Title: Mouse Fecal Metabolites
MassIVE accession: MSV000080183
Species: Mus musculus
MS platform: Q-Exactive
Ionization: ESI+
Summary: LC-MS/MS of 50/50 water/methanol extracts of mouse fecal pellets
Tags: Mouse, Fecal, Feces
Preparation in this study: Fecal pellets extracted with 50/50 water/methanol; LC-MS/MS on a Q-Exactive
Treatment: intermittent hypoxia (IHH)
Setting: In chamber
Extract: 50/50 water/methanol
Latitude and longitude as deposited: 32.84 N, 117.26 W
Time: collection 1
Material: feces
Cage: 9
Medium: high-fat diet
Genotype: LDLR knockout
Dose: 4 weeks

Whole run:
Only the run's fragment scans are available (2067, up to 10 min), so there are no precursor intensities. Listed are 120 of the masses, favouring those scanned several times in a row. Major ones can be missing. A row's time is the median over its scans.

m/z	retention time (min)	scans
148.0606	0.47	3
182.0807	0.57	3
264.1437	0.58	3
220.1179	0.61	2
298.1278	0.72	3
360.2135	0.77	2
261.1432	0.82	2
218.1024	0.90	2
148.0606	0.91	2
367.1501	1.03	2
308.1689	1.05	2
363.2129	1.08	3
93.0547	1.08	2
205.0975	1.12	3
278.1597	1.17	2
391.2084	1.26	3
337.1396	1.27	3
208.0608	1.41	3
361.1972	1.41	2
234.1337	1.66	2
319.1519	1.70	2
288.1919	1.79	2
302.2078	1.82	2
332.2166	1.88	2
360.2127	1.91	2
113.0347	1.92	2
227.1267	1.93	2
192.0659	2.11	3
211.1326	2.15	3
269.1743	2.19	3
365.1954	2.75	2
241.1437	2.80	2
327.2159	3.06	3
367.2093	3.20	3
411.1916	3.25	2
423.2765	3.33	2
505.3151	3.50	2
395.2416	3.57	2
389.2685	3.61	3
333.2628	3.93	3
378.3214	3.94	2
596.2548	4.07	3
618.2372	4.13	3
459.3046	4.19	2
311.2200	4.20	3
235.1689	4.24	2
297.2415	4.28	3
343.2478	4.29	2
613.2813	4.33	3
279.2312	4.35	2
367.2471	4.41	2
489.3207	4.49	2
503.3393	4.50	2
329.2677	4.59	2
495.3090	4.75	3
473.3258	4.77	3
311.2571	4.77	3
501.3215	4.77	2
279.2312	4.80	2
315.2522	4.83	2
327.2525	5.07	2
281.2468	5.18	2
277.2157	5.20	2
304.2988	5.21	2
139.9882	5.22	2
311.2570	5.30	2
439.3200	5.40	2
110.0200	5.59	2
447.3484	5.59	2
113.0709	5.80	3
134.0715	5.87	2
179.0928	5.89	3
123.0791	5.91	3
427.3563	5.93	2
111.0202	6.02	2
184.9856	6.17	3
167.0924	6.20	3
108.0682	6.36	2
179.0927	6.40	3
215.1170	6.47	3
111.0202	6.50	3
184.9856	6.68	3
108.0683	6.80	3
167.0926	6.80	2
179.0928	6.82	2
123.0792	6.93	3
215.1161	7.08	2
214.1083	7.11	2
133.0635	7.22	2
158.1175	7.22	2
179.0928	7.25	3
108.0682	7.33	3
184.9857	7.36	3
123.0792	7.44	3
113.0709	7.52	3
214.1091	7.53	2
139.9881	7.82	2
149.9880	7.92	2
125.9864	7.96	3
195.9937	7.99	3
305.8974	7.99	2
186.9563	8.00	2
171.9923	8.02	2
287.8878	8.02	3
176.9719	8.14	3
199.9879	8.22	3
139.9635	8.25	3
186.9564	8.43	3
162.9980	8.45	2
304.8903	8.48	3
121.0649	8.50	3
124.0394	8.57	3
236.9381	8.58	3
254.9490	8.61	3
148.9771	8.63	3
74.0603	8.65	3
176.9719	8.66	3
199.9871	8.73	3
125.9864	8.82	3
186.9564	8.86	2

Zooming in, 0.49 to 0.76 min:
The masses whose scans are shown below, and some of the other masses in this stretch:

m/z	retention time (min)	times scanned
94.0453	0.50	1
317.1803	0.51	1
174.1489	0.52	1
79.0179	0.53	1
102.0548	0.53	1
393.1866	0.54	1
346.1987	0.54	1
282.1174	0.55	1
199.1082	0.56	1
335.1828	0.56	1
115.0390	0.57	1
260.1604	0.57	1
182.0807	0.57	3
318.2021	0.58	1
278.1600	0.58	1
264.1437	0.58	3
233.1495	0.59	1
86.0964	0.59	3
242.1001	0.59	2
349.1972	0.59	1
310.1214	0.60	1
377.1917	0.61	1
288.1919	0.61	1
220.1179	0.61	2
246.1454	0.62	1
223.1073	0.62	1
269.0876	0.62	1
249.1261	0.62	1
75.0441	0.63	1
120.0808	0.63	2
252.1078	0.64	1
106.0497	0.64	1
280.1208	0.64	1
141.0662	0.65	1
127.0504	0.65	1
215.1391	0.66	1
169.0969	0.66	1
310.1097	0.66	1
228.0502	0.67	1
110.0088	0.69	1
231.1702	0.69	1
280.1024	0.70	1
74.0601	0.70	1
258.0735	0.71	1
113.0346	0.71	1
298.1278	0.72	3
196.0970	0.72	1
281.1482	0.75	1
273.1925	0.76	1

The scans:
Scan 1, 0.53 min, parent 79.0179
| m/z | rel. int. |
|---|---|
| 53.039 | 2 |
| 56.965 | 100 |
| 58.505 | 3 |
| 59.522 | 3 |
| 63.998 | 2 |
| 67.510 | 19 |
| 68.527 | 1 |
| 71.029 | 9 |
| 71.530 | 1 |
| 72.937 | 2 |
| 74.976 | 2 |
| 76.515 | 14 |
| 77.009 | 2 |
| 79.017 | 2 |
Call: Best ion formula, uncertain: C5H3O+. Possibly formed in the source. Much of the strong signal is not assigned to this ion.

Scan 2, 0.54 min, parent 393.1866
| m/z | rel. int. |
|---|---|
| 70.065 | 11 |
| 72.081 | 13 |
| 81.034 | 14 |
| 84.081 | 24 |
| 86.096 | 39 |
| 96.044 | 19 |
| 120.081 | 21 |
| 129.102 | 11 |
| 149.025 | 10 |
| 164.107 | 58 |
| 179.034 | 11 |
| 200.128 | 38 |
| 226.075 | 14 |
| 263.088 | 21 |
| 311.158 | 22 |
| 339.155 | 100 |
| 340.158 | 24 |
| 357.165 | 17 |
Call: C16H29N2O9+; most likely C16H28N2O9 as [M+H]+. No structure assigned.
Fragment ions:
  70.065 C4H8N+
  72.081 C4H10N+
  81.034 C5H5O+
  84.081 C5H10N+
  86.096 C5H12N+
  96.044 C5H6NO+
  120.081 C8H10N+
  129.102 C6H13N2O+
  164.107 C10H14NO+
  179.034 C9H7O4+
  200.128 C10H18NO3+ (loss of C6H11NO6)
  263.088 C9H15N2O7+ (loss of C7H14O2)
  311.158 C15H23N2O5+
  339.155 C16H23N2O6+ (loss of 3 H2O)
  357.165 C16H25N2O7+ (loss of 2 H2O)

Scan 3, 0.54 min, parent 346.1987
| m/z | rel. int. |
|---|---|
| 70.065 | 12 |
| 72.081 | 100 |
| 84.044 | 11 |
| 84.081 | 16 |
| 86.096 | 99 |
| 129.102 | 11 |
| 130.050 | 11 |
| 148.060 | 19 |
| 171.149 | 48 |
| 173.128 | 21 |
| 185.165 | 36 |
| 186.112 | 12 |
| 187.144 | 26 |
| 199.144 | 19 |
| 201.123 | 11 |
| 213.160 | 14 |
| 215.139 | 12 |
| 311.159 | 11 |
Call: Tentatively Val-Val-Glu, CC(C)C(N)C(=O)NC(C(=O)NC(CCC(=O)O)C(=O)O)C(C)C or a related isomer (C15H27N3O6, [M+H]+).
Possible structures for C15H27N3O6 [M+H]+ (probability):
  Val-Val-Glu, CC(C)C(N)C(=O)NC(C(=O)NC(CCC(=O)O)C(=O)O)C(C)C: 42%
  Val-Glu-Val, CC(C)C(N)C(=O)NC(CCC(=O)O)C(=O)NC(C(=O)O)C(C)C: 3%
  something else: 55%
Fragment ions:
  70.065 C4H8N+
  72.081 C4H10N+
  84.044 C4H6NO+
  84.081 C5H10N+
  86.096 C5H12N+
  129.102 C6H13N2O+
  130.050 C5H8NO3+
  148.060 C5H10NO4+ (loss of C10H18N2O2)
  171.149 C9H19N2O+ (loss of C6H9NO5)
  173.128 C8H17N2O2+ (loss of C7H11NO4)
  185.165 C10H21N2O+ (loss of C5H7NO5)
  186.112 C9H16NO3+ (loss of C6H12N2O3)
  187.144 C9H19N2O2+ (loss of C6H9NO4)
  199.144 C10H19N2O2+ (loss of C5H9NO4)
  201.123 C9H17N2O3+ (loss of C6H11NO3)
  213.160 C11H21N2O2+ (loss of C4H7NO4)
  215.139 C10H19N2O3+ (loss of C5H9NO3)
  311.159 C15H23N2O5+ (loss of H2O + NH3)

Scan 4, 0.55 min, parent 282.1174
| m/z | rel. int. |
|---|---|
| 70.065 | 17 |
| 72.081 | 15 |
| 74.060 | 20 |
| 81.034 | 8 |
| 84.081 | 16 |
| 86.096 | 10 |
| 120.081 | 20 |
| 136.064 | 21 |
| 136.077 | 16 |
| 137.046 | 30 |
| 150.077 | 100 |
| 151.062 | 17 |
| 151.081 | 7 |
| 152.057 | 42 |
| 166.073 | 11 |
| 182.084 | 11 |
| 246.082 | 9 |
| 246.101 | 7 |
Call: Best ion formula, uncertain: C11H16N5O4+. A better scan would help confirm this.
Fragment ions:
  70.065 C4H8N+
  72.081 C4H10N+
  74.060 C3H8NO+
  81.034 C5H5O+
  84.081 C5H10N+ (loss of C6H6N4O4)
  86.096 C5H12N+ (loss of C6H4N4O4)
  120.081 C8H10N+ (loss of C3H6N4O4)
  137.046 C5H5N4O+ (loss of C6H11NO3)
  150.077 C6H8N5+ (loss of C5H8O4)
  151.062 C6H7N4O+ (loss of C5H9NO3)
  152.057 C5H6N5O+ (loss of C6H10O3)
  166.073 C6H8N5O+ (loss of C5H8O3)
  246.101 C11H12N5O2+ (loss of 2 H2O)

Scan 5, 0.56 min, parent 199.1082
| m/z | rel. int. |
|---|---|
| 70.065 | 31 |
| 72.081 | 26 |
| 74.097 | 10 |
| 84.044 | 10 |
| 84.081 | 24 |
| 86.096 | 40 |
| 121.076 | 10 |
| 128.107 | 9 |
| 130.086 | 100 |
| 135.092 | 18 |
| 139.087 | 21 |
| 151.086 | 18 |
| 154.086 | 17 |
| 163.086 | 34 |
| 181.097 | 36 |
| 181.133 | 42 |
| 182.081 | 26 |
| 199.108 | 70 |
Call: Best ion formula, uncertain: C9H15N2O3+.
Fragment ions:
  70.065 C4H8N+ (loss of C5H7NO3)
  72.081 C4H10N+ (loss of C5H5NO3)
  74.097 C4H12N+ (loss of C5H3NO3)
  84.044 C4H6NO+ (loss of C5H9NO2)
  84.081 C5H10N+ (loss of C4H5NO3)
  86.096 C5H12N+ (loss of C4H3NO3)
  121.076 C7H9N2+ (loss of C2H6O3)
  128.107 C7H14NO+ (loss of C2HNO2)
  130.086 C6H12NO2+ (loss of C3H3NO)
  135.092 C8H11N2+ (loss of CH2O2 + H2O)
  139.087 C7H11N2O+ (loss of C2H4O2)
  151.086 C8H11N2O+ (loss of CH4O2)
  154.086 C8H12NO2+ (loss of CH3NO)
  163.086 C9H11N2O+ (loss of 2 H2O)
  181.097 C9H13N2O2+ (loss of H2O)
  182.081 C9H12NO3+ (loss of NH3)
  199.108 C9H15N2O3+ precursor

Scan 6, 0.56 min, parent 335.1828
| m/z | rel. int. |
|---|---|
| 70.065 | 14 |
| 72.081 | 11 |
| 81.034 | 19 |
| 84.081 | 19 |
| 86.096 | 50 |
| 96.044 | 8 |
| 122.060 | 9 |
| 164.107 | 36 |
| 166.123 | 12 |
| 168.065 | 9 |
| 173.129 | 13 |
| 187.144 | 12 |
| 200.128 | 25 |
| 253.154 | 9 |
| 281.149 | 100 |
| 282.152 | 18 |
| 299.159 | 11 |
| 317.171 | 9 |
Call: Precursor loses C6H10O5 to 173.129. Small ions: 86.096 C5H12N+, 84.081 C5H10N+, 72.081 C4H10N+, 70.065 C4H8N+. Possible markers: 86.096 (leucine or isoleucine immonium), 84.081 (lysine or pipecolate immonium). Candidate ion formulas, none certain: C14H27N2O7+, score 0.28. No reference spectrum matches.

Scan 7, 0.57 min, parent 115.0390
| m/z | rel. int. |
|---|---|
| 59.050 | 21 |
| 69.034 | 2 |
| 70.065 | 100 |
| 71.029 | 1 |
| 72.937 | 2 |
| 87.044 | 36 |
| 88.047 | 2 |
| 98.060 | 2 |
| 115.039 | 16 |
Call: Precursor loses CO to 87.044. Small ions: 87.044 C4H7O2+, 59.050 C3H7O+. Formula: undetermined. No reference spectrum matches.

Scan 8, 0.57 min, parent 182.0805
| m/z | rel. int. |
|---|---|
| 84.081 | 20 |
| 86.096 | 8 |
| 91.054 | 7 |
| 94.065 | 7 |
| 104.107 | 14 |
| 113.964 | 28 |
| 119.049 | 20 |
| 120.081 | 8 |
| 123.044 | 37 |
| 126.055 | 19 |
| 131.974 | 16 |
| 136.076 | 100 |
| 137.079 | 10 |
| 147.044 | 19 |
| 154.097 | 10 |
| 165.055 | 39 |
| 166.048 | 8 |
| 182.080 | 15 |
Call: Precursor loses NH3 to 165.055, H2O + NH3 to 147.044, CH2O2 to 136.076. Candidate ion formulas, none certain: C9H12NO3+, score 0.90. If right, neutral C9H11NO3, [M+H]+. If C9H12NO3+: assigned ions: 165.055 C9H9O3+, 147.044 C9H7O2+, 136.076 C8H10NO+, 126.055 C6H8NO2+, 123.044 C7H7O2+, 120.081 C8H10N+, 119.049 C8H7O+, 94.065 C6H8N+, 91.054 C7H7+, 84.081 C5H10N+. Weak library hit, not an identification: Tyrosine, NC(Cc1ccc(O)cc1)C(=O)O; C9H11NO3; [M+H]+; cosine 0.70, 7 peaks.

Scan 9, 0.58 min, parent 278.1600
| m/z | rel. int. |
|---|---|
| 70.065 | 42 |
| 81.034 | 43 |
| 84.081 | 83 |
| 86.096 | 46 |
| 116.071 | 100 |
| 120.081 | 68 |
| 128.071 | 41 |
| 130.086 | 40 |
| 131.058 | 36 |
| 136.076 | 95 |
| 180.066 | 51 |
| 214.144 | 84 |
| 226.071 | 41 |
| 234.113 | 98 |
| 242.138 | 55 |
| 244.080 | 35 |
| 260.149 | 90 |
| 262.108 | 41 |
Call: Best ion formula, uncertain: C12H24NO6+.
Fragment ions:
  70.065 C4H8N+
  81.034 C5H5O+
  84.081 C5H10N+ (loss of C7H14O6)
  86.096 C5H12N+ (loss of C7H12O6)
  116.071 C5H10NO2+ (loss of C7H14O4)
  120.081 C8H10N+
  128.071 C6H10NO2+ (loss of C6H14O4)
  130.086 C6H12NO2+ (loss of C6H12O4)
  136.076 C8H10NO+
  180.066 C9H10NO3+
  214.144 C11H20NO3+ (loss of CH2O2 + H2O)
  242.138 C12H20NO4+ (loss of 2 H2O)
  260.149 C12H22NO5+ (loss of H2O)

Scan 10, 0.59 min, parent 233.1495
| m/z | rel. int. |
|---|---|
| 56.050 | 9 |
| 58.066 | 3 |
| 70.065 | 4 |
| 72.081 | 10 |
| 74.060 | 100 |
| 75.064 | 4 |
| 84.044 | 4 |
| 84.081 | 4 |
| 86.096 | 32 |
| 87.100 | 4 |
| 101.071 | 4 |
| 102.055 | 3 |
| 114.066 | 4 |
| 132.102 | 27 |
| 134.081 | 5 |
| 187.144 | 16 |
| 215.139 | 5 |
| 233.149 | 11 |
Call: C10H21N2O4+; most likely C10H20N2O4 as [M+H]+. No structure assigned. Likely class: Carboxylic acids and derivatives.
Fragment ions:
  56.050 C3H6N+ (loss of C7H15NO4)
  72.081 C4H10N+ (loss of C6H11NO4)
  74.060 C3H8NO+ (loss of C7H13NO3)
  84.081 C5H10N+ (loss of C5H11NO4)
  86.096 C5H12N+ (loss of C5H9NO4)
  132.102 C6H14NO2+ (loss of C4H7NO2)
  134.081 C5H12NO3+ (loss of C5H9NO)
  187.144 C9H19N2O2+ (loss of CH2O2)
  215.139 C10H19N2O3+ (loss of H2O)
  233.149 C10H21N2O4+ precursor

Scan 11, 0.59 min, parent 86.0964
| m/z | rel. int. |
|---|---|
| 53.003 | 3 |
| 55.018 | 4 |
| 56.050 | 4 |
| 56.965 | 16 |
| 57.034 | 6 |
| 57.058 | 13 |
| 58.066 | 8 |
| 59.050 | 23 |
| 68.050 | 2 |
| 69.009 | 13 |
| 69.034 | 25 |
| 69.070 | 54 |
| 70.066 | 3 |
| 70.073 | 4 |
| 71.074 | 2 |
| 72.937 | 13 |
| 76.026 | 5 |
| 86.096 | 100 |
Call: Best ion formula, uncertain: C5H12N+. Possibly formed in the source.

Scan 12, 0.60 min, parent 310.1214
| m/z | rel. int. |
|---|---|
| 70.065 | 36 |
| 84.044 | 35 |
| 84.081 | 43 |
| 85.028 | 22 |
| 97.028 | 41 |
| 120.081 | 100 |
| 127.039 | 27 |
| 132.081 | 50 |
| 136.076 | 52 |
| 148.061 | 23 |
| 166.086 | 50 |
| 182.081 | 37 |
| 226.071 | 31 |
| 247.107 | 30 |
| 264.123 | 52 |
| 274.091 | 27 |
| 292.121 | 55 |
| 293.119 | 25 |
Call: Small ions: 132.081 C9H10N+, 120.081 C8H10N+, 85.028 C4H5O2+, 84.081 C5H10N+, 84.044 C4H6NO+, 70.065 C4H8N+. Possible markers: 120.081 (phenylalanine immonium), 84.081 (lysine or pipecolate immonium), 84.044 (glutamate or glutamine fragment). Formula: undetermined. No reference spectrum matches.

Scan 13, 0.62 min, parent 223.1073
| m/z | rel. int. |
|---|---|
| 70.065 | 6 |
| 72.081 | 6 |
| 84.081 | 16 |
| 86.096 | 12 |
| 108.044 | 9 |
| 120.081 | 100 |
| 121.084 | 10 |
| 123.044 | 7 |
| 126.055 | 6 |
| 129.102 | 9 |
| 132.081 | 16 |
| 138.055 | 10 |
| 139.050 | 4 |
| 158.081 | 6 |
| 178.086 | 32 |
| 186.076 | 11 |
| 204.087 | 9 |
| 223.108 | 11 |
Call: C11H15N2O3+; most likely C11H14N2O3 as [M+H]+. No structure assigned. Likely class: Carboxylic acids and derivatives.
Possible structures for C11H14N2O3 [M+H]+ (probability):
  Glycyl-phenylalanine, NCC(=O)NC(Cc1ccccc1)C(=O)O: 20%
  something else: 80%
Fragment ions:
  70.065 C4H8N+ (loss of C7H7NO3)
  72.081 C4H10N+ (loss of C7H5NO3)
  84.081 C5H10N+ (loss of C6H5NO3)
  86.096 C5H12N+ (loss of C6H3NO3)
  108.044 C6H6NO+ (loss of C5H9NO2)
  120.081 C8H10N+ (loss of C3H5NO3)
  123.044 C7H7O2+ (loss of C4H8N2O)
  126.055 C6H8NO2+ (loss of C5H7NO)
  132.081 C9H10N+ (loss of C2H5NO3)
  138.055 C7H8NO2+ (loss of C4H7NO)
  139.050 C6H7N2O2+ (loss of C5H8O)
  158.081 C7H12NO3+ (loss of C4H3N)
  178.086 C10H12NO2+ (loss of CH3NO)
  223.108 C11H15N2O3+ precursor

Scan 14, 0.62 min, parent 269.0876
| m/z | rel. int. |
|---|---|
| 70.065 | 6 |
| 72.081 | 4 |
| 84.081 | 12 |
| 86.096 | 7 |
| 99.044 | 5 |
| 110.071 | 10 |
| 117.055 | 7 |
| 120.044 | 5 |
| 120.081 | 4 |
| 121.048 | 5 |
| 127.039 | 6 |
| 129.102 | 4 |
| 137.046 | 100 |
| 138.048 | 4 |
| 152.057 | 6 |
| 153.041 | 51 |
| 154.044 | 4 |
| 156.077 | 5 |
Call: Tentatively Inosine, O=c1nc[nH]c2c1ncn2C1OC(CO)C(O)C1O or a related isomer (C10H12N4O5, [M+H]+).
Possible structures for C10H12N4O5 [M+H]+ (probability):
  Inosine, O=c1nc[nH]c2c1ncn2C1OC(CO)C(O)C1O: 27%
  O=C1N=CN=C2C1C=NN2C1OC(CO)C(O)C1O: 5%
  something else: 68%
Fragment ions:
  70.065 C4H8N+ (loss of C6H5N3O5)
  72.081 C4H10N+ (loss of C6H3N3O5)
  84.081 C5H10N+ (loss of C5H3N3O5)
  99.044 C5H7O2+ (loss of C5H6N4O3)
  110.071 C5H8N3+ (loss of C5H5NO5)
  117.055 C5H9O3+ (loss of C5H4N4O2)
  120.044 C7H6NO+ (loss of C3H7N3O4)
  120.081 C8H10N+ (loss of C2H3N3O5)
  127.039 C6H7O3+ (loss of C4H6N4O2)
  137.046 C5H5N4O+ (loss of C5H8O4)
  152.057 C4H10NO5+ (loss of C6H3N3)
  153.041 C5H5N4O2+ (loss of C5H8O3)
  156.077 C6H10N3O2+ (loss of C4H3NO3)

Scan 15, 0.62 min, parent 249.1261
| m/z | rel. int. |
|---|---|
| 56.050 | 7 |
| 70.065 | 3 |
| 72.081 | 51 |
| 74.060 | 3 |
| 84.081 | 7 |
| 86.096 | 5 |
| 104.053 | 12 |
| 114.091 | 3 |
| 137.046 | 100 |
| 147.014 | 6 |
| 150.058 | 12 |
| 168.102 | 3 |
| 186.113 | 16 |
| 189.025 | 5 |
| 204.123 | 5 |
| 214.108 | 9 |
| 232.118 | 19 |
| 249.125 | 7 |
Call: The ion is C10H21N2O3S+. Much of the strong signal is not assigned to this ion.

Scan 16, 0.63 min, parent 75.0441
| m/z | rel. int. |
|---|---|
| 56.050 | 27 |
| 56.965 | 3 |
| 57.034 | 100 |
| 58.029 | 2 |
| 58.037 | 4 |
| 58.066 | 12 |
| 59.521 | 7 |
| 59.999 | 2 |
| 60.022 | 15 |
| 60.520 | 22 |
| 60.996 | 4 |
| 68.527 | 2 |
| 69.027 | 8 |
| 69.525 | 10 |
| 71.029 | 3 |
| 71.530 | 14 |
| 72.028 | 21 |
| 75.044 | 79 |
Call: C3H7O2+; most likely C3H6O2 as [M+H]+. No structure assigned.
Possible structures for C3H6O2 [M+H]+ (probability):
  Hydroxyacetone, CC(=O)CO: 24%
  propionate, CCC(=O)O: 10%
  Reuterin, O=CCCO: 7%
  oxido(propylidene)oxidanium, CCC=[O+][O-]: 4%
  something else: 55%
Fragment ions:
  57.034 C3H5O+ (loss of H2O)
  75.044 C3H7O2+ precursor

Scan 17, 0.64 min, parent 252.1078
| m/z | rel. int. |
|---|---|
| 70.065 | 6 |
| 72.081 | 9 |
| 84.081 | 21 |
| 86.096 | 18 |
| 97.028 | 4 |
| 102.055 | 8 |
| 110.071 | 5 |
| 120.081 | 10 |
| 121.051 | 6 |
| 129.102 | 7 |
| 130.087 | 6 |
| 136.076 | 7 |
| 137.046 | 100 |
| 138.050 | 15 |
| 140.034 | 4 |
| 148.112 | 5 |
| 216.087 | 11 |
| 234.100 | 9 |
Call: C9H18NO7+; most likely C9H17NO7 as [M+H]+. No structure assigned. Likely class: Carboxylic acids and derivatives. A better scan would help confirm this.
Possible structures for C9H17NO7 [M+H]+ (probability):
  N-(1-Deoxy-1-fructosyl)alanine, CC(NCC1(O)OC(CO)C(O)C1O)C(=O)O: 14%
  N-(1-deoxy-fructopyranos-1-yl)-alanine betaine, CC(NCC1(O)OCC(O)C(O)C1O)C(=O)O: 9%
  CC(NCC(=O)C(O)C(O)C(O)CO)C(=O)O: 5%
  CC(NC(C=O)C(O)C(O)C(O)CO)C(=O)O: 4%
  CC(NC1(CO)OCC(O)C(O)C1O)C(=O)O: 3%
  something else: 65%
Fragment ions:
  70.065 C4H8N+ (loss of C5H10O7)
  72.081 C4H10N+ (loss of C5H8O7)
  84.081 C5H10N+ (loss of C4H8O7)
  86.096 C5H12N+ (loss of C4H6O7)
  97.028 C5H5O2+
  102.055 C4H8NO2+ (loss of C5H10O5)
  120.081 C8H10N+
  130.087 C6H12NO2+ (loss of C3H6O5)
  136.076 C8H10NO+
  140.034 C6H6NO3+
  216.087 C9H14NO5+ (loss of 2 H2O)

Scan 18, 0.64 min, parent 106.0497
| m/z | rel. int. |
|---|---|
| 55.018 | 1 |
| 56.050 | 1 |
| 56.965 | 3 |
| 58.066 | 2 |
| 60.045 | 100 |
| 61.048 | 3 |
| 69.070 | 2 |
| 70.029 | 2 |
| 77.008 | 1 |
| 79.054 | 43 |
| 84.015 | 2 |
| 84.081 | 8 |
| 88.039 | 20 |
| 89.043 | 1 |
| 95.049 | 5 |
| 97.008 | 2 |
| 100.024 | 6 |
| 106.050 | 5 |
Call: [M+H]+ of C3H7NO3, probably SERINE, NC(CO)C(=O)O. Likely class: Carboxylic acids and derivatives.
Possible structures for C3H7NO3 [M+H]+ (probability):
  SERINE, NC(CO)C(=O)O: 86%
  something else: 14%
Fragment ions:
  60.045 C2H6NO+ (loss of CH2O2)
  88.039 C3H6NO2+ (loss of H2O)
  106.050 C3H8NO3+ precursor

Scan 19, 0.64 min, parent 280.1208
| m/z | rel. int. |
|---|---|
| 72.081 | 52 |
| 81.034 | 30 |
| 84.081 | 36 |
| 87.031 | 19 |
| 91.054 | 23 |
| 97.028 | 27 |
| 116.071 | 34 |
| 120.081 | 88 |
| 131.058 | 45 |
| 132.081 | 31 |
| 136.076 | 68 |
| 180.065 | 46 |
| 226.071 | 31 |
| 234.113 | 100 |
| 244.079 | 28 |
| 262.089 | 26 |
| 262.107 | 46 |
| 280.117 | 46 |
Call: Small ions: 132.081 C9H10N+, 120.081 C8H10N+, 116.071 C5H10NO2+, 91.054 C7H7+, 84.081 C5H10N+, 72.081 C4H10N+. Possible markers: 120.081 (phenylalanine immonium), 91.054 (benzyl or tropylium), 84.081 (lysine or pipecolate immonium). Formula: undetermined. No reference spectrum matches.

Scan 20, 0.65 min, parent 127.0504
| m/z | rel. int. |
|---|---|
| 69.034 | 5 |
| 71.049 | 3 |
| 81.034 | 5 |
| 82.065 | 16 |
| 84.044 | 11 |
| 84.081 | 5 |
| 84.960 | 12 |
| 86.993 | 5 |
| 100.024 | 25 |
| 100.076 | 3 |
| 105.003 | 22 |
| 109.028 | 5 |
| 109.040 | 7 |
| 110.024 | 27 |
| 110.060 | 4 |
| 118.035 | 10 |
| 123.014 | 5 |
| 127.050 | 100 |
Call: [M+H]+ of C5H6N2O2; best candidate, uncertain: Thymine, Cc1cnc(O)nc1O.

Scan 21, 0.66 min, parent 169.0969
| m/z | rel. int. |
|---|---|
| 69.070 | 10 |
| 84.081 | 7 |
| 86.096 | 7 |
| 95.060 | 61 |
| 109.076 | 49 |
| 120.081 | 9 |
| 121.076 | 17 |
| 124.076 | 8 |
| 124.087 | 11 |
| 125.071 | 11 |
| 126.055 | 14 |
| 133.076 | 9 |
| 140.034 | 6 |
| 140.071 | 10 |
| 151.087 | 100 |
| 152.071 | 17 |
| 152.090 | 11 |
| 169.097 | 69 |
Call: C8H13N2O2+; most likely C8H12N2O2 as [M+H]+. No structure assigned.
Fragment ions:
  69.070 C5H9+ (loss of C3H4N2O2)
  84.081 C5H10N+ (loss of C3H3NO2)
  86.096 C5H12N+ (loss of C3HNO2)
  95.060 C5H7N2+ (loss of C3H6O2)
  109.076 C6H9N2+ (loss of C2H4O2)
  121.076 C7H9N2+ (loss of CH4O2)
  124.076 C7H10NO+ (loss of CH3NO)
  125.071 C6H9N2O+ (loss of C2H4O)
  126.055 C6H8NO2+ (loss of C2H5N)
  133.076 C8H9N2+ (loss of 2 H2O)
  140.071 C7H10NO2+ (loss of CH3N)
  151.087 C8H11N2O+ (loss of H2O)
  152.071 C8H10NO2+ (loss of NH3)
  169.097 C8H13N2O2+ precursor

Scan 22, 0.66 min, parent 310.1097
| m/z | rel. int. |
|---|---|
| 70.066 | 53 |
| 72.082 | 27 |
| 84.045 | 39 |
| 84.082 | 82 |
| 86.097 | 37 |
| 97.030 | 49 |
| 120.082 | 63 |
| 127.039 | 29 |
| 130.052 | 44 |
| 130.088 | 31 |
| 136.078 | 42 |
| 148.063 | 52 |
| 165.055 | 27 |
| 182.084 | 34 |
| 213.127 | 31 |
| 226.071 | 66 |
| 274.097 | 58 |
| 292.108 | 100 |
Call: Best ion formula, uncertain: C11H20NO9+. Much of the strong signal is not assigned to this ion.

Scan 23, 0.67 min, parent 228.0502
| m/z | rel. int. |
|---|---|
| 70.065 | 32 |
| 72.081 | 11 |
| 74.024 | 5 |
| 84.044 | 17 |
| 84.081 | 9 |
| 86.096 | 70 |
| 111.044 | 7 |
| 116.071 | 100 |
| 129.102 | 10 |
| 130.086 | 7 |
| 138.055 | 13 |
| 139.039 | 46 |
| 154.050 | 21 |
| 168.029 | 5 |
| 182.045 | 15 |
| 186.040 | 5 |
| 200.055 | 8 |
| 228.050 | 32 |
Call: The ion is C9H10NO6+.

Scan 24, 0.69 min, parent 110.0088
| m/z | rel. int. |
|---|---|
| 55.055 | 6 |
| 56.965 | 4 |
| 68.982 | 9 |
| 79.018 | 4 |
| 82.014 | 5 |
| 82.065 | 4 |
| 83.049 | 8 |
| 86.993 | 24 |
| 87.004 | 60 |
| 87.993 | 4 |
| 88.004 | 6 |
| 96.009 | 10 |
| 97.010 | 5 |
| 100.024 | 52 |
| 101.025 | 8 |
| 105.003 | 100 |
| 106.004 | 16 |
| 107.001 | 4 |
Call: Likely magnesium adduct ion: MgC3H4NO2+.

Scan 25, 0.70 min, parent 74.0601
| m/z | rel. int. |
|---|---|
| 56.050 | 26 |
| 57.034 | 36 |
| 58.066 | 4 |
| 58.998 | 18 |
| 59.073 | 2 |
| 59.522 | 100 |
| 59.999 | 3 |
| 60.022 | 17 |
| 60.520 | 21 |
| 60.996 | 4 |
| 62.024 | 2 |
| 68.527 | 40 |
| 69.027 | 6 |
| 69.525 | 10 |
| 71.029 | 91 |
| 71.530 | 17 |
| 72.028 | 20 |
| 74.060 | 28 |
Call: C3H8NO+; most likely C3H7NO as [M+H]+. No structure assigned. Much of the strong signal is not assigned to this ion.

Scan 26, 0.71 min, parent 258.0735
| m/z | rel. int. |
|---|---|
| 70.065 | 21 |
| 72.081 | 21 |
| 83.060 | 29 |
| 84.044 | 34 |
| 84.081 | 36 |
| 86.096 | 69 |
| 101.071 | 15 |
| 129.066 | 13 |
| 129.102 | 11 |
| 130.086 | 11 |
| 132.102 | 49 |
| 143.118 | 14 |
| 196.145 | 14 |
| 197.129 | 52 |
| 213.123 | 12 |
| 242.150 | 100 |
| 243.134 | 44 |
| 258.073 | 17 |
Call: Best ion formula, uncertain: C9H17KNO5+. This ion alone may not settle the call. Much of the strong signal is not assigned to this ion.

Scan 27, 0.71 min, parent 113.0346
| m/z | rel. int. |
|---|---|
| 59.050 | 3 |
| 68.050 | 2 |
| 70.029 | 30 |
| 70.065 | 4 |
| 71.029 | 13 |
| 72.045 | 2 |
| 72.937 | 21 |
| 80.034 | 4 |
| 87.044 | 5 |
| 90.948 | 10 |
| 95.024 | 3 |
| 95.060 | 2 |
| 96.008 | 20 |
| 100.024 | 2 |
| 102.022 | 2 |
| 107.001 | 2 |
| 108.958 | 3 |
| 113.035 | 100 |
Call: [M+H]+ of C4H4N2O2; best candidate, uncertain: Uracil, O=c1cc[nH]c(=O)[nH]1.

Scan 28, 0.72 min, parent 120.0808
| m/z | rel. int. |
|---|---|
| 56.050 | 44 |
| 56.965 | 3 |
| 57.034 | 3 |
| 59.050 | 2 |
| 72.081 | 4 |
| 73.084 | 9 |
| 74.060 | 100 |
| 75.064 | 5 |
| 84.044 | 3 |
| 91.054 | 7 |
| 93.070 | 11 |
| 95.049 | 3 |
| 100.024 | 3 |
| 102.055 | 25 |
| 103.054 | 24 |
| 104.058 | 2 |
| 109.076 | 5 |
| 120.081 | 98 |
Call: The ion is C8H10N+.

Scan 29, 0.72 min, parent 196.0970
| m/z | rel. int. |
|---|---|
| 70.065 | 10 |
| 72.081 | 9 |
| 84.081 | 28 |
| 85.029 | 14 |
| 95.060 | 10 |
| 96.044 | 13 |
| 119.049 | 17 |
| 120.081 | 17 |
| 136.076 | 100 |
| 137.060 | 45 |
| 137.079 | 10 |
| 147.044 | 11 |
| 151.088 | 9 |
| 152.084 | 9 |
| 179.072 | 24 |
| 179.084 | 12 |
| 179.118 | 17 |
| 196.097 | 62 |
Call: Best ion formula, uncertain: C10H14NO3+.
Possible structures for C10H13NO3 [M+H]+ (probability):
  Tyrosine methyl ester, COC(=O)C(N)Cc1ccc(O)cc1: 45%
  something else: 55%
Fragment ions:
  70.065 C4H8N+ (loss of C6H6O3)
  72.081 C4H10N+ (loss of C6H4O3)
  84.081 C5H10N+ (loss of C5H4O3)
  85.029 C4H5O2+ (loss of C6H9NO)
  96.044 C5H6NO+ (loss of C5H8O2)
  119.049 C8H7O+ (loss of C2H7NO2)
  120.081 C8H10N+ (loss of C2H4O3)
  136.076 C8H10NO+ (loss of C2H4O2)
  137.060 C8H9O2+ (loss of C2H5NO)
  147.044 C9H7O2+
  196.097 C10H14NO3+ precursor

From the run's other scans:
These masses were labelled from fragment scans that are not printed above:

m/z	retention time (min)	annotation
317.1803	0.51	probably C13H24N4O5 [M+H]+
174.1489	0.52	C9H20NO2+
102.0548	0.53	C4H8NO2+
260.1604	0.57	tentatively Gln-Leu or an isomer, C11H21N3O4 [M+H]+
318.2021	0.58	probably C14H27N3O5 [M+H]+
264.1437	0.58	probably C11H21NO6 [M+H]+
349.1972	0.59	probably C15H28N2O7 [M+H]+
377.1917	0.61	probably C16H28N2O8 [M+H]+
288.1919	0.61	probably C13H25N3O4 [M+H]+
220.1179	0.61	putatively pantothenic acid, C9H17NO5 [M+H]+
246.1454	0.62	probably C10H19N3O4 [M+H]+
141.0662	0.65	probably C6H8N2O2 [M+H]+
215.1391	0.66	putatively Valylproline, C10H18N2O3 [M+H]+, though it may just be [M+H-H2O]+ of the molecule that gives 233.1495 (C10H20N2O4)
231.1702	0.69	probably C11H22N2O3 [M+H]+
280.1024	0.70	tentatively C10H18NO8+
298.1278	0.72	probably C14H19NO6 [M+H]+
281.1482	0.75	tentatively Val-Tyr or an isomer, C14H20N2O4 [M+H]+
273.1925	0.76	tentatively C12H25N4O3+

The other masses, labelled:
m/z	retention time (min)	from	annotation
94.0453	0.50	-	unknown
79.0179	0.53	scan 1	tentatively C5H3O+ (the spectrum may be mixed)
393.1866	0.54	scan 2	probably C16H28N2O9 [M+H]+
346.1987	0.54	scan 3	tentatively Val-Val-Glu or an isomer, C15H27N3O6 [M+H]+
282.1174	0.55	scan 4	tentatively C11H16N5O4+
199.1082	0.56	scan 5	tentatively C9H15N2O3+
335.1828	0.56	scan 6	unknown
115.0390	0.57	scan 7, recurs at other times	unknown (perhaps background, or a peak's tail)
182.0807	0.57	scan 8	unknown
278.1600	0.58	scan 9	tentatively C12H24NO6+
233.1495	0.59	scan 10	probably C10H20N2O4 [M+H]+
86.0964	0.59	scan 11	tentatively C5H12N+
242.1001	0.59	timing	probably [M+Na]+ of the molecule that gives 220.1179 (putatively pantothenic acid)
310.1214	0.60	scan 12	unknown
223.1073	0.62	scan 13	probably C11H14N2O3 [M+H]+
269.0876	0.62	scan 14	tentatively Inosine or an isomer, C10H12N4O5 [M+H]+
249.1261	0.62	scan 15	probably C10H21N2O3S+ (the spectrum may be mixed)
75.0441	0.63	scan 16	probably C3H6O2 [M+H]+
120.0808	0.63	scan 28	probably C8H10N+
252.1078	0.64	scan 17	probably C9H17NO7 [M+H]+
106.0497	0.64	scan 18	likely SERINE, C3H7NO3 [M+H]+
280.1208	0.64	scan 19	unknown
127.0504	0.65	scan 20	tentatively Thymine, C5H6N2O2 [M+H]+
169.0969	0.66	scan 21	probably C8H12N2O2 [M+H]+
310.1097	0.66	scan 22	tentatively C11H20NO9+ (the spectrum may be mixed)
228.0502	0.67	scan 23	probably C9H10NO6+
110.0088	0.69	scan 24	probably a magnesium adduct ion
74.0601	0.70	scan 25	probably C3H7NO [M+H]+ (the spectrum may be mixed)
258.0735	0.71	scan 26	tentatively C9H17KNO5+ (the spectrum may be mixed)
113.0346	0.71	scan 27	tentatively Uracil, C4H4N2O2 [M+H]+
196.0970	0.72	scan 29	tentatively C10H14NO3+

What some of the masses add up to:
- At 0.61 min, 2 masses probably come from one molecule, putatively pantothenic acid (C9H17NO5): 220.1179 [M+H]+ and 242.1001 [M+Na]+.